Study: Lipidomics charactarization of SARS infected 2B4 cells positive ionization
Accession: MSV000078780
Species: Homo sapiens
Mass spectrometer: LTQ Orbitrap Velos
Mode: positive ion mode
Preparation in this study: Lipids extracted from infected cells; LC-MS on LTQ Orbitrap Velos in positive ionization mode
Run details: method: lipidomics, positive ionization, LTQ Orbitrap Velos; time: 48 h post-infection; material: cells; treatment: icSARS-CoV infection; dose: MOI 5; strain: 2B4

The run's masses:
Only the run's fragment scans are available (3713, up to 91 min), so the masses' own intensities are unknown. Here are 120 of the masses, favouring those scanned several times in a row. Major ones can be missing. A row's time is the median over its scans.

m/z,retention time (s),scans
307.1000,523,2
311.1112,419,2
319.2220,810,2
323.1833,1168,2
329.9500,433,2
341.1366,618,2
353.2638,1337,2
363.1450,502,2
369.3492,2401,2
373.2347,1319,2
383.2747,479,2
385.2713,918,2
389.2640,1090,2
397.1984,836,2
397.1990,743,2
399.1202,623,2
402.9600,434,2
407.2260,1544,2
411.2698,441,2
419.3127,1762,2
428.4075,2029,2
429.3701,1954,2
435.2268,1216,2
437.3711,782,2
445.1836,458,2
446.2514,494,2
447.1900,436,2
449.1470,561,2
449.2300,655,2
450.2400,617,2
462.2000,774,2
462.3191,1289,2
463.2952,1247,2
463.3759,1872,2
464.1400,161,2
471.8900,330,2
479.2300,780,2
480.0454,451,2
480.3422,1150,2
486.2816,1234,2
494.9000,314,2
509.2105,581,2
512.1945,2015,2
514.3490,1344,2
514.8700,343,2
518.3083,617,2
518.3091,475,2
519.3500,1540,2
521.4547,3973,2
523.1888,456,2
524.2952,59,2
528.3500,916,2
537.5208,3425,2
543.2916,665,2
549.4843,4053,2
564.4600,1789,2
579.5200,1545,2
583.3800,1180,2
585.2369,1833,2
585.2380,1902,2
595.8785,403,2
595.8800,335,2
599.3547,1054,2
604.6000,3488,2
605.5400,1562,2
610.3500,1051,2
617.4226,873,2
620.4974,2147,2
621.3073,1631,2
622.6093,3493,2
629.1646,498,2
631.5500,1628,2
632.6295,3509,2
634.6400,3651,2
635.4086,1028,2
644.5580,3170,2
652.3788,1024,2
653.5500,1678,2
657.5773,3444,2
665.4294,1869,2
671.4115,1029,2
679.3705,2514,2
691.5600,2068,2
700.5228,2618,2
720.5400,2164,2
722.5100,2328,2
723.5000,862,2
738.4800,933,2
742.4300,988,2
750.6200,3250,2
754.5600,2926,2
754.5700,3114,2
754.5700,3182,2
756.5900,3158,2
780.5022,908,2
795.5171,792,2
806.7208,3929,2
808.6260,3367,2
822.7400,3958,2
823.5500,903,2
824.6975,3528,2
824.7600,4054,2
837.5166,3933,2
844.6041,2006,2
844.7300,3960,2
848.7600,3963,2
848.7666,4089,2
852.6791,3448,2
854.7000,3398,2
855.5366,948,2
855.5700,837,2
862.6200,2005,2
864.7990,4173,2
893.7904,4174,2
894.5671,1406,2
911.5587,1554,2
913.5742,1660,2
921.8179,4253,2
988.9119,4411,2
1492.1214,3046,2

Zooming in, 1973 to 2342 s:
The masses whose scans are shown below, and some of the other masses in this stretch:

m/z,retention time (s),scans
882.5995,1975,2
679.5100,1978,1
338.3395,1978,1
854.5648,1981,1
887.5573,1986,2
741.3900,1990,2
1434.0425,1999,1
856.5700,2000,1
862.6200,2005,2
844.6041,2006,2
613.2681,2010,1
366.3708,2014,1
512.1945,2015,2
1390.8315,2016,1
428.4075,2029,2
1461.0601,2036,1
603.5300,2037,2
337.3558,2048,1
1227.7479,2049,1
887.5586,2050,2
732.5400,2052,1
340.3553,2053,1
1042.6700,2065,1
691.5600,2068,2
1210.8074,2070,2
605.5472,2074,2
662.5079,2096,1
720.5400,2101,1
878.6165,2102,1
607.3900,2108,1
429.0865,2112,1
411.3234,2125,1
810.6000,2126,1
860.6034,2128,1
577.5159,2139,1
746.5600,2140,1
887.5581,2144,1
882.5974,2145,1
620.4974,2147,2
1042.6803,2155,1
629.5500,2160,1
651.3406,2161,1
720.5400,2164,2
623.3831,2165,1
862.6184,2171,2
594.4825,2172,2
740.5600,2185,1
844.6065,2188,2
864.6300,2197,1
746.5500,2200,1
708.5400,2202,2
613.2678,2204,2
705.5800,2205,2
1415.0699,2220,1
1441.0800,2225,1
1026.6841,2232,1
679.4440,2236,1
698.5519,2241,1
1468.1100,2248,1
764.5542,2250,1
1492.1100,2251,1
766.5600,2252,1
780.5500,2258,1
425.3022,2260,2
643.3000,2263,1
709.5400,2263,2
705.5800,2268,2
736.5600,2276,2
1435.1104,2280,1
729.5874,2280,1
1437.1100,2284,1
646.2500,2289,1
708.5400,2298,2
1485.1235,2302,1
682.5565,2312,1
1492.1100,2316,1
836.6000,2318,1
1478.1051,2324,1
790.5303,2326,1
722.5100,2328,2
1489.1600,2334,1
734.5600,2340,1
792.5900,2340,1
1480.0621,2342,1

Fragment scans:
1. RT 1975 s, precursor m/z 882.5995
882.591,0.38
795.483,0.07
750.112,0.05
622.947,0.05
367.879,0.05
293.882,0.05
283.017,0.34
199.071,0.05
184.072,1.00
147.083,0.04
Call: Lipid: PC 44:10 (C52H84NO8P, [M+H]+).
Peak assignments:
882.591 precursor
199.071 C6H16O5P+
184.072 C5H15NO4P+

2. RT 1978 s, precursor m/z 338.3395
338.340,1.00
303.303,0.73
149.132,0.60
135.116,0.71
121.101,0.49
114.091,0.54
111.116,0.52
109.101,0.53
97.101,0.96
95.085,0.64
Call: Likely formula C22H43NO ([M+H]+, ion C22H44NO+).
Peak assignments:
338.340 precursor
303.303 C22H39+ (H2O + NH3 lost)
149.132 C11H17+
135.116 C10H15+
121.101 C9H13+
114.091 C6H12NO+
111.116 C8H15+
109.101 C8H13+
97.101 C7H13+
95.085 C7H11+

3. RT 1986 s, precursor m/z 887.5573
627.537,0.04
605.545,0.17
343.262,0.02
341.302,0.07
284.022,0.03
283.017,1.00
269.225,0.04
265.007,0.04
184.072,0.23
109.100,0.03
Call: Likely formula C45H85O13P ([M+Na]+, ion C45H85NaO13P+). Class: Glycerophospholipids.
Peak assignments:
283.017 C6H13NaO9P+

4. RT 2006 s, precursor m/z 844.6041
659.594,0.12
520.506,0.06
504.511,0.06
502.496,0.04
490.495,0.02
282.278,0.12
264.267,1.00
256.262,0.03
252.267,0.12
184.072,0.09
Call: Tentatively the lipid PS 40:2 (C46H86NO10P, [M+H]+). This scan alone may not settle the call.
Peak assignments:
659.594 C43H79O4+
520.506 C34H66NO2+
504.511 C34H66NO+
282.278 C18H36NO+
264.267 C18H34N+
252.267 C17H34N+
184.072 C5H15NO4P+

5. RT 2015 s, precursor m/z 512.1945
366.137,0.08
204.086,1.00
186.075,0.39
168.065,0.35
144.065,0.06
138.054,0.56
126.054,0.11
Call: [M+H-H2O]+ of C20H35NO15; a weak lead is globo-H, CC(=O)NC1C(O)OC(CO)C(O)C1OC1OC(CO)C(O)C(O)C1OC1OC(C)C(O)C(O)C1O or something close to it.
Peak assignments:
366.137 C14H24NO10+
204.086 C8H14NO5+
186.075 C8H12NO4+
168.065 C8H10NO3+
144.065 C6H10NO3+
138.054 C7H8NO2+
126.054 C6H8NO2+
Possible structures for C20H35NO15 [M+H-H2O]+ (probability):
globo-H, CC(=O)NC1C(O)OC(CO)C(O)C1OC1OC(CO)C(O)C(O)C1OC1OC(C)C(O)C(O)C1O: 0.27
Glycan Le-X Trisaccharide, CC(=O)NC1C(O)OC(CO)C(OC2OC(CO)C(O)C(O)C2O)C1OC1OC(C)C(O)C(O)C1O: 0.08
Glycan Le-A Trisaccharide, CC(=O)NC1C(O)OC(CO)C(OC2OC(C)C(O)C(O)C2O)C1OC1OC(CO)C(O)C(O)C1O: 0.06
other: 0.59

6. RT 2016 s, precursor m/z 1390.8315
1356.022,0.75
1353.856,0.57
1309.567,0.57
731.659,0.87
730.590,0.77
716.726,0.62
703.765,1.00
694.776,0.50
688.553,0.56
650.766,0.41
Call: Ion formula probably C66H124N3O27+. Another ion of the same compound would help confirm this. Some main peaks are unassigned, so the spectrum may be mixed.

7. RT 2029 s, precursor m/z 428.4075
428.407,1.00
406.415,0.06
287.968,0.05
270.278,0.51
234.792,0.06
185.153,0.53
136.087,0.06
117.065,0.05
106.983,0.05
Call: Ion formula probably C26H54NO3+.
Peak assignments:
428.407 precursor
270.278 C17H36NO+
185.153 C11H21O2+
136.087 C9H12O+•

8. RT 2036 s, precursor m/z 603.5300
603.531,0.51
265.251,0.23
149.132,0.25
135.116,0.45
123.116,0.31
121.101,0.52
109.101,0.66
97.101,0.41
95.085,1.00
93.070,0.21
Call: Likely formula C39H72O5 ([M+H-H2O]+, ion C39H71O4+).
Peak assignments:
603.531 precursor
265.251 C18H33O+
149.132 C11H17+
135.116 C10H15+
123.116 C9H15+
121.101 C9H13+
109.101 C8H13+
97.101 C7H13+
95.085 C7H11+
93.070 C7H9+

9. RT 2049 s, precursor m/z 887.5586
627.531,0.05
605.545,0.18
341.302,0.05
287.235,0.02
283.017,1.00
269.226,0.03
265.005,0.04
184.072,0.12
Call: Likely formula C45H85O13P ([M+Na]+, ion C45H85NaO13P+).
Peak assignments:
341.302 C21H41O3+
283.017 C6H13NaO9P+

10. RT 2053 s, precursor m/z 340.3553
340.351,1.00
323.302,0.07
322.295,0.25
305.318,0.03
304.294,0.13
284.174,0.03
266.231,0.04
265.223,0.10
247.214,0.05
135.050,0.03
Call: Mass differences fit H2O + NH3 to 305.318. Formula: undetermined. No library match.

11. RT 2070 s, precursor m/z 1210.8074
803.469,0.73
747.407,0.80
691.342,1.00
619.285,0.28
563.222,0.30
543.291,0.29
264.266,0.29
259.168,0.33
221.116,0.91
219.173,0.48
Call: Ion formula probably C61H109N11NaO12+. This scan alone may not settle the call.
Peak assignments:
803.469 C36H64N10NaO9+
747.407 C32H56N10NaO9+
259.168 C17H23O2+
221.116 C13H17O3+
219.173 C15H23O+
Possible structures for C61H109N11O12 [M+Na]+ (probability):
Cyclosporin B, CC=CCC(C)C(O)C1C(=O)NC(C)C(=O)N(C)CC(=O)N(C)C(CC(C)C)C(=O)NC(C(C)C)C(=O)N(C)C(CC(C)C)C(=O)NC(C)C(=O)NC(C)C(=O)N(C)C(CC(C)C)C(=O)N(C)C(CC(C)C)C(=O)N(C)C(C(C)C)C(=O)N1C: 0.09
Cyclosporin E, CC=CCC(C)C(O)C1C(=O)NC(CC)C(=O)N(C)CC(=O)N(C)C(CC(C)C)C(=O)NC(C(C)C)C(=O)N(C)C(CC(C)C)C(=O)NC(C)C(=O)NC(C)C(=O)N(C)C(CC(C)C)C(=O)N(C)C(CC(C)C)C(=O)NC(C(C)C)C(=O)N1C: 0.06
cyclosporin A metabolite M21, CC=CCC(C)C(O)C1C(=O)NC(CC)C(=O)N(C)CC(=O)NC(CC(C)C)C(=O)NC(C(C)C)C(=O)N(C)C(CC(C)C)C(=O)NC(C)C(=O)NC(C)C(=O)N(C)C(CC(C)C)C(=O)N(C)C(CC(C)C)C(=O)N(C)C(C(C)C)C(=O)N1C: 0.04
other: 0.81

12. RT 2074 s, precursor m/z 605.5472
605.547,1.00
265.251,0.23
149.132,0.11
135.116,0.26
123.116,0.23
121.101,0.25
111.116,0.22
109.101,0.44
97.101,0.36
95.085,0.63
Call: Likely formula C39H74O5 ([M+H-H2O]+, ion C39H73O4+). Class: Glycerolipids.
Peak assignments:
605.547 precursor
265.251 C18H33O+
149.132 C11H17+
135.116 C10H15+
123.116 C9H15+
121.101 C9H13+
111.116 C8H15+
109.101 C8H13+
97.101 C7H13+
95.085 C7H11+

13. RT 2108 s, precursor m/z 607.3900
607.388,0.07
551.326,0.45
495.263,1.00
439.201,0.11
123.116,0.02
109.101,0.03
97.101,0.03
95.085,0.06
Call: Likely formula C38H55O4P ([M+H]+, ion C38H56O4P+).
Peak assignments:
607.388 precursor
551.326 C34H48O4P+ (C4H8 lost)
495.263 C30H40O4P+
439.201 C26H32O4P+
95.085 C7H11+
Possible structures for C38H55O4P [M+H]+ (probability):
CC(C)(C)c1ccc(OP(=O)(Oc2ccc(C(C)(C)C)cc2C(C)(C)C)Oc2ccc(C(C)(C)C)cc2C(C)(C)C)cc1 (in silico): 0.15
(2-tert-butylphenyl) bis(2,4-ditert-butylphenyl) phosphate, CC(C)(C)c1ccc(OP(=O)(Oc2ccccc2C(C)(C)C)Oc2ccc(C(C)(C)C)cc2C(C)(C)C)c(C(C)(C)C)c1: 0.06
other: 0.79

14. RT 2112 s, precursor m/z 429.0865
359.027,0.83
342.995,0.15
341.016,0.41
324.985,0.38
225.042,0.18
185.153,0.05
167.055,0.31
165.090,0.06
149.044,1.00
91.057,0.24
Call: Likely siloxane background ion.

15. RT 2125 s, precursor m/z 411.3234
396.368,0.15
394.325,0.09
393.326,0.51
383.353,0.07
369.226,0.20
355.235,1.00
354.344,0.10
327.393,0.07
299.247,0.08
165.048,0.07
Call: Ion formula probably C28H43O2+. This scan alone may not settle the call.

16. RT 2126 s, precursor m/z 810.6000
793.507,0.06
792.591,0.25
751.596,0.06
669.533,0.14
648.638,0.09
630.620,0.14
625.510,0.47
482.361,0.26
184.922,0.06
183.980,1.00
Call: Ion formula probably C46H85NO8P+. This scan alone may not settle the call.

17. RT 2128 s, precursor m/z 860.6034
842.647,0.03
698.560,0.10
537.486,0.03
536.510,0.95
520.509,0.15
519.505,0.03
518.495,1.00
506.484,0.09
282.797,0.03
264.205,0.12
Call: Composition C46H86NO13+; not identified further. This scan alone may not settle the call.

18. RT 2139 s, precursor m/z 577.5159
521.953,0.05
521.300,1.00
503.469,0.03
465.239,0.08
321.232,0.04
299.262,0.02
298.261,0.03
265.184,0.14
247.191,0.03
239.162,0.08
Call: Ion formula probably C37H69O4+. This scan alone may not settle the call. Some main peaks are unassigned, so the spectrum may be mixed.

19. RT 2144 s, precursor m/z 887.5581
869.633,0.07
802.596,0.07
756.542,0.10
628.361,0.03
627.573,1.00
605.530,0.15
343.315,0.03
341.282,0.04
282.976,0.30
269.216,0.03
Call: Ion formula probably C47H84O13P+. This scan alone may not settle the call.

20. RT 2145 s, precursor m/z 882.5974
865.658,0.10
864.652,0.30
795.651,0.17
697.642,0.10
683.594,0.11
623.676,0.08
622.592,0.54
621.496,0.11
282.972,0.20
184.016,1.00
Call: Ion formula probably C52H85NO8P+.
Peak assignments:
683.594 C45H79O4+
622.592 C43H76NO+
621.496 C38H70O4P+
184.016 C7H7NO3P+

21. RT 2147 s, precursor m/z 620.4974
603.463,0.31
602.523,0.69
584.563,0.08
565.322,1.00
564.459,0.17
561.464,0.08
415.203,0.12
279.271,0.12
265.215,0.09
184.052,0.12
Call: Composition C34H71NO6P+; not identified further. This scan alone may not settle the call.

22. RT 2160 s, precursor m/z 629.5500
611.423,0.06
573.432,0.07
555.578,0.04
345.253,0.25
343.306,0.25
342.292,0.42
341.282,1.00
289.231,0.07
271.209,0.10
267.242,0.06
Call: Ion formula probably C41H73O4+. The call may need more than this one scan.

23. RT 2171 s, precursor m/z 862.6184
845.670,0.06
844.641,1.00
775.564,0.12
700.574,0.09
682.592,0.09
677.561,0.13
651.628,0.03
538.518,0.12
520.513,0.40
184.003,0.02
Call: Ion formula probably C46H88NO13+. This scan alone may not settle the call. Some main peaks are unassigned, so the spectrum may be mixed.

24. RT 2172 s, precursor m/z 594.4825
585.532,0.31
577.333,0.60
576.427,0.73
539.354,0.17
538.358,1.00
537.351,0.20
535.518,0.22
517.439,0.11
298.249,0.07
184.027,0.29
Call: Composition C32H69NO6P+; not identified further. This scan alone may not settle the call. Some main peaks are unassigned, so the spectrum may be mixed.

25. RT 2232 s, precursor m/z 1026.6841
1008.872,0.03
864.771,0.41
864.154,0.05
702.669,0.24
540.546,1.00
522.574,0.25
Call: Ion formula probably C52H100NO18+. This scan alone may not settle the call. Some main peaks are unassigned, so the spectrum may be mixed.

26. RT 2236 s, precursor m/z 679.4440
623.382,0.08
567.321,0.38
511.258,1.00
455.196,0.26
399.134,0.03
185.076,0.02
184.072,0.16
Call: Likely formula C42H63O5P ([M+H]+, ion C42H64O5P+). Class: Organic phosphoric acids and derivatives.
Peak assignments:
623.382 C38H56O5P+ (C4H8 lost)
567.321 C34H48O5P+
511.258 C30H40O5P+
455.196 C26H32O5P+

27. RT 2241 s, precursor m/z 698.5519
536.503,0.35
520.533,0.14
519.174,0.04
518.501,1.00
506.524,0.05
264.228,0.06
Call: Likely inorganic or metal-containing ion.

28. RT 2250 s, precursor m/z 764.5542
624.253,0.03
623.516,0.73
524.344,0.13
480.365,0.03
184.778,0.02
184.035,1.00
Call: Ion formula probably C44H79NO7P+. Some main peaks are unassigned, so the spectrum may be mixed.

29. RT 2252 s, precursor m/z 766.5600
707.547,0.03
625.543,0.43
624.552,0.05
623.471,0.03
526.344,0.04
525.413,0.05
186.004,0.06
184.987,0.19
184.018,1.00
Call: Ion formula probably C44H79NO7P+. The selected precursor is its M+2 isotope peak.

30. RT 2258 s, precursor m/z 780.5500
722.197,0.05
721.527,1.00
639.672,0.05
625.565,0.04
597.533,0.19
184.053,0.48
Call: Ion formula probably C44H79NO8P+. This scan alone may not settle the call. Some main peaks are unassigned, so the spectrum may be mixed.

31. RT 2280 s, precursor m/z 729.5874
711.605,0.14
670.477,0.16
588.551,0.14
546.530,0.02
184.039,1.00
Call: Likely formula C41H81N2O6P ([M+H]+, ion C41H82N2O6P+). This scan alone may not settle the call.
Peak assignments:
184.039 C11H6NO2+

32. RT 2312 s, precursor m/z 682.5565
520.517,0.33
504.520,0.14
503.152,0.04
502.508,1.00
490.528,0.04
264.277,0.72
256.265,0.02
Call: Likely inorganic or metal-containing ion.

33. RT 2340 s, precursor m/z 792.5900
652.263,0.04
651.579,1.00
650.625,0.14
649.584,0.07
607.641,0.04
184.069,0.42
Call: Ion formula probably C46H83NO7P+. This scan alone may not settle the call.
Peak assignments:
651.579 C41H80O3P+

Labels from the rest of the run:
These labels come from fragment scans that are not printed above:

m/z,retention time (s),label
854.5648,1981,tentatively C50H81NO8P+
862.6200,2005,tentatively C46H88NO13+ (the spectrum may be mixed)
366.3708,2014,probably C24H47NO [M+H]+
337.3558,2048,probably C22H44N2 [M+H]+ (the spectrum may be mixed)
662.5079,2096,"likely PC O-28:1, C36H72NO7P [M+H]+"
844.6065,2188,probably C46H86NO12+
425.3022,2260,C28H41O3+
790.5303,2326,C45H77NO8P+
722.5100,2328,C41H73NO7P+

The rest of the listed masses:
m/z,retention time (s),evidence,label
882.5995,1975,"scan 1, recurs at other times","PC 44:10, C52H84NO8P [M+H]+ (perhaps background, or a peak's tail)"
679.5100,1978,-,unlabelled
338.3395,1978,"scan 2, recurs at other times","probably C22H43NO [M+H]+ (perhaps background, or a peak's tail)"
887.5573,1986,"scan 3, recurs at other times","probably C45H85O13P [M+Na]+ (perhaps background, or a peak's tail)"
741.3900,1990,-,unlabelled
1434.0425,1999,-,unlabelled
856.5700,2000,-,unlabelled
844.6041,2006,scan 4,"tentatively PS 40:2, C46H86NO10P [M+H]+"
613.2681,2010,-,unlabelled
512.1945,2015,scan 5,"tentatively globo-H or an isomer, C20H35NO15 [M+H-H2O]+"
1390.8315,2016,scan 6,tentatively C66H124N3O27+ (the spectrum may be mixed)
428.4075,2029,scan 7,tentatively C26H54NO3+
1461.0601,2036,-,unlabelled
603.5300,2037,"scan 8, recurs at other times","probably C39H72O5 [M+H-H2O]+ (perhaps background, or a peak's tail)"
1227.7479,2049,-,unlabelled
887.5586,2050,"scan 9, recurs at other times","probably C45H85O13P [M+Na]+ (perhaps background, or a peak's tail)"
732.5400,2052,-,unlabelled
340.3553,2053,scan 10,unlabelled
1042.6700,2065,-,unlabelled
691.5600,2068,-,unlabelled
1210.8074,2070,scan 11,tentatively C61H109N11NaO12+
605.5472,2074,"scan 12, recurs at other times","probably C39H74O5 [M+H-H2O]+ (perhaps background, or a peak's tail)"
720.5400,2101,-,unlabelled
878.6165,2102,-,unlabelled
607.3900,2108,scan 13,probably C38H55O4P [M+H]+
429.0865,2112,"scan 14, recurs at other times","probably a siloxane background ion (perhaps background, or a peak's tail)"
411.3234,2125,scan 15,tentatively C28H43O2+
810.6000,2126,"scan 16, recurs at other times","tentatively C46H85NO8P+ (perhaps background, or a peak's tail)"
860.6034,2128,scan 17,probably C46H86NO13+
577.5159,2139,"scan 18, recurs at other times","tentatively C37H69O4+ (the spectrum may be mixed) (perhaps background, or a peak's tail)"
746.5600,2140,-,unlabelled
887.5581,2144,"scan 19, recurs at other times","tentatively C47H84O13P+ (perhaps background, or a peak's tail)"
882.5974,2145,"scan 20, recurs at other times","tentatively C52H85NO8P+ (perhaps background, or a peak's tail)"
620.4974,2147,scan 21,probably C34H71NO6P+
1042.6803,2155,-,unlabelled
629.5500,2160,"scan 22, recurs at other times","tentatively C41H73O4+ (perhaps background, or a peak's tail)"
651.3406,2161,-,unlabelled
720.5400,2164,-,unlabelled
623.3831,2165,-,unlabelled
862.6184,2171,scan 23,tentatively C46H88NO13+ (the spectrum may be mixed)
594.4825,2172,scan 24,probably C32H69NO6P+ (the spectrum may be mixed)
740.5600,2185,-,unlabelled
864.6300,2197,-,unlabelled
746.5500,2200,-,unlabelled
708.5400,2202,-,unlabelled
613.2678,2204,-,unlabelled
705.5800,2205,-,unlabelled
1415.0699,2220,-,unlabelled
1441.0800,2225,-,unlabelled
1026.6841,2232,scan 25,tentatively C52H100NO18+ (the spectrum may be mixed)
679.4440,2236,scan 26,probably C42H63O5P [M+H]+
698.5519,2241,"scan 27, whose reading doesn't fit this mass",unlabelled
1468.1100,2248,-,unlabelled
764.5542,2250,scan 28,tentatively C44H79NO7P+ (the spectrum may be mixed)
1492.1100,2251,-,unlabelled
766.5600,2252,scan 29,perhaps an isotope peak of C44H79NO7P+
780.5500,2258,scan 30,tentatively C44H79NO8P+ (the spectrum may be mixed)
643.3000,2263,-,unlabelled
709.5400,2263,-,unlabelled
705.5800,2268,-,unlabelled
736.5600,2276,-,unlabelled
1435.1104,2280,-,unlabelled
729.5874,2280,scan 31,probably C41H81N2O6P [M+H]+
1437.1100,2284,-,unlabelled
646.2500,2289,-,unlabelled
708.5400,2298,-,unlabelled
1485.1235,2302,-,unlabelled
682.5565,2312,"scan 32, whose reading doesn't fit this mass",unlabelled
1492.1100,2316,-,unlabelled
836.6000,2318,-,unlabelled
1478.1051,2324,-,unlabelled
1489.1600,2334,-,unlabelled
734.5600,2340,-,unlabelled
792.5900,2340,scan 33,tentatively C46H83NO7P+
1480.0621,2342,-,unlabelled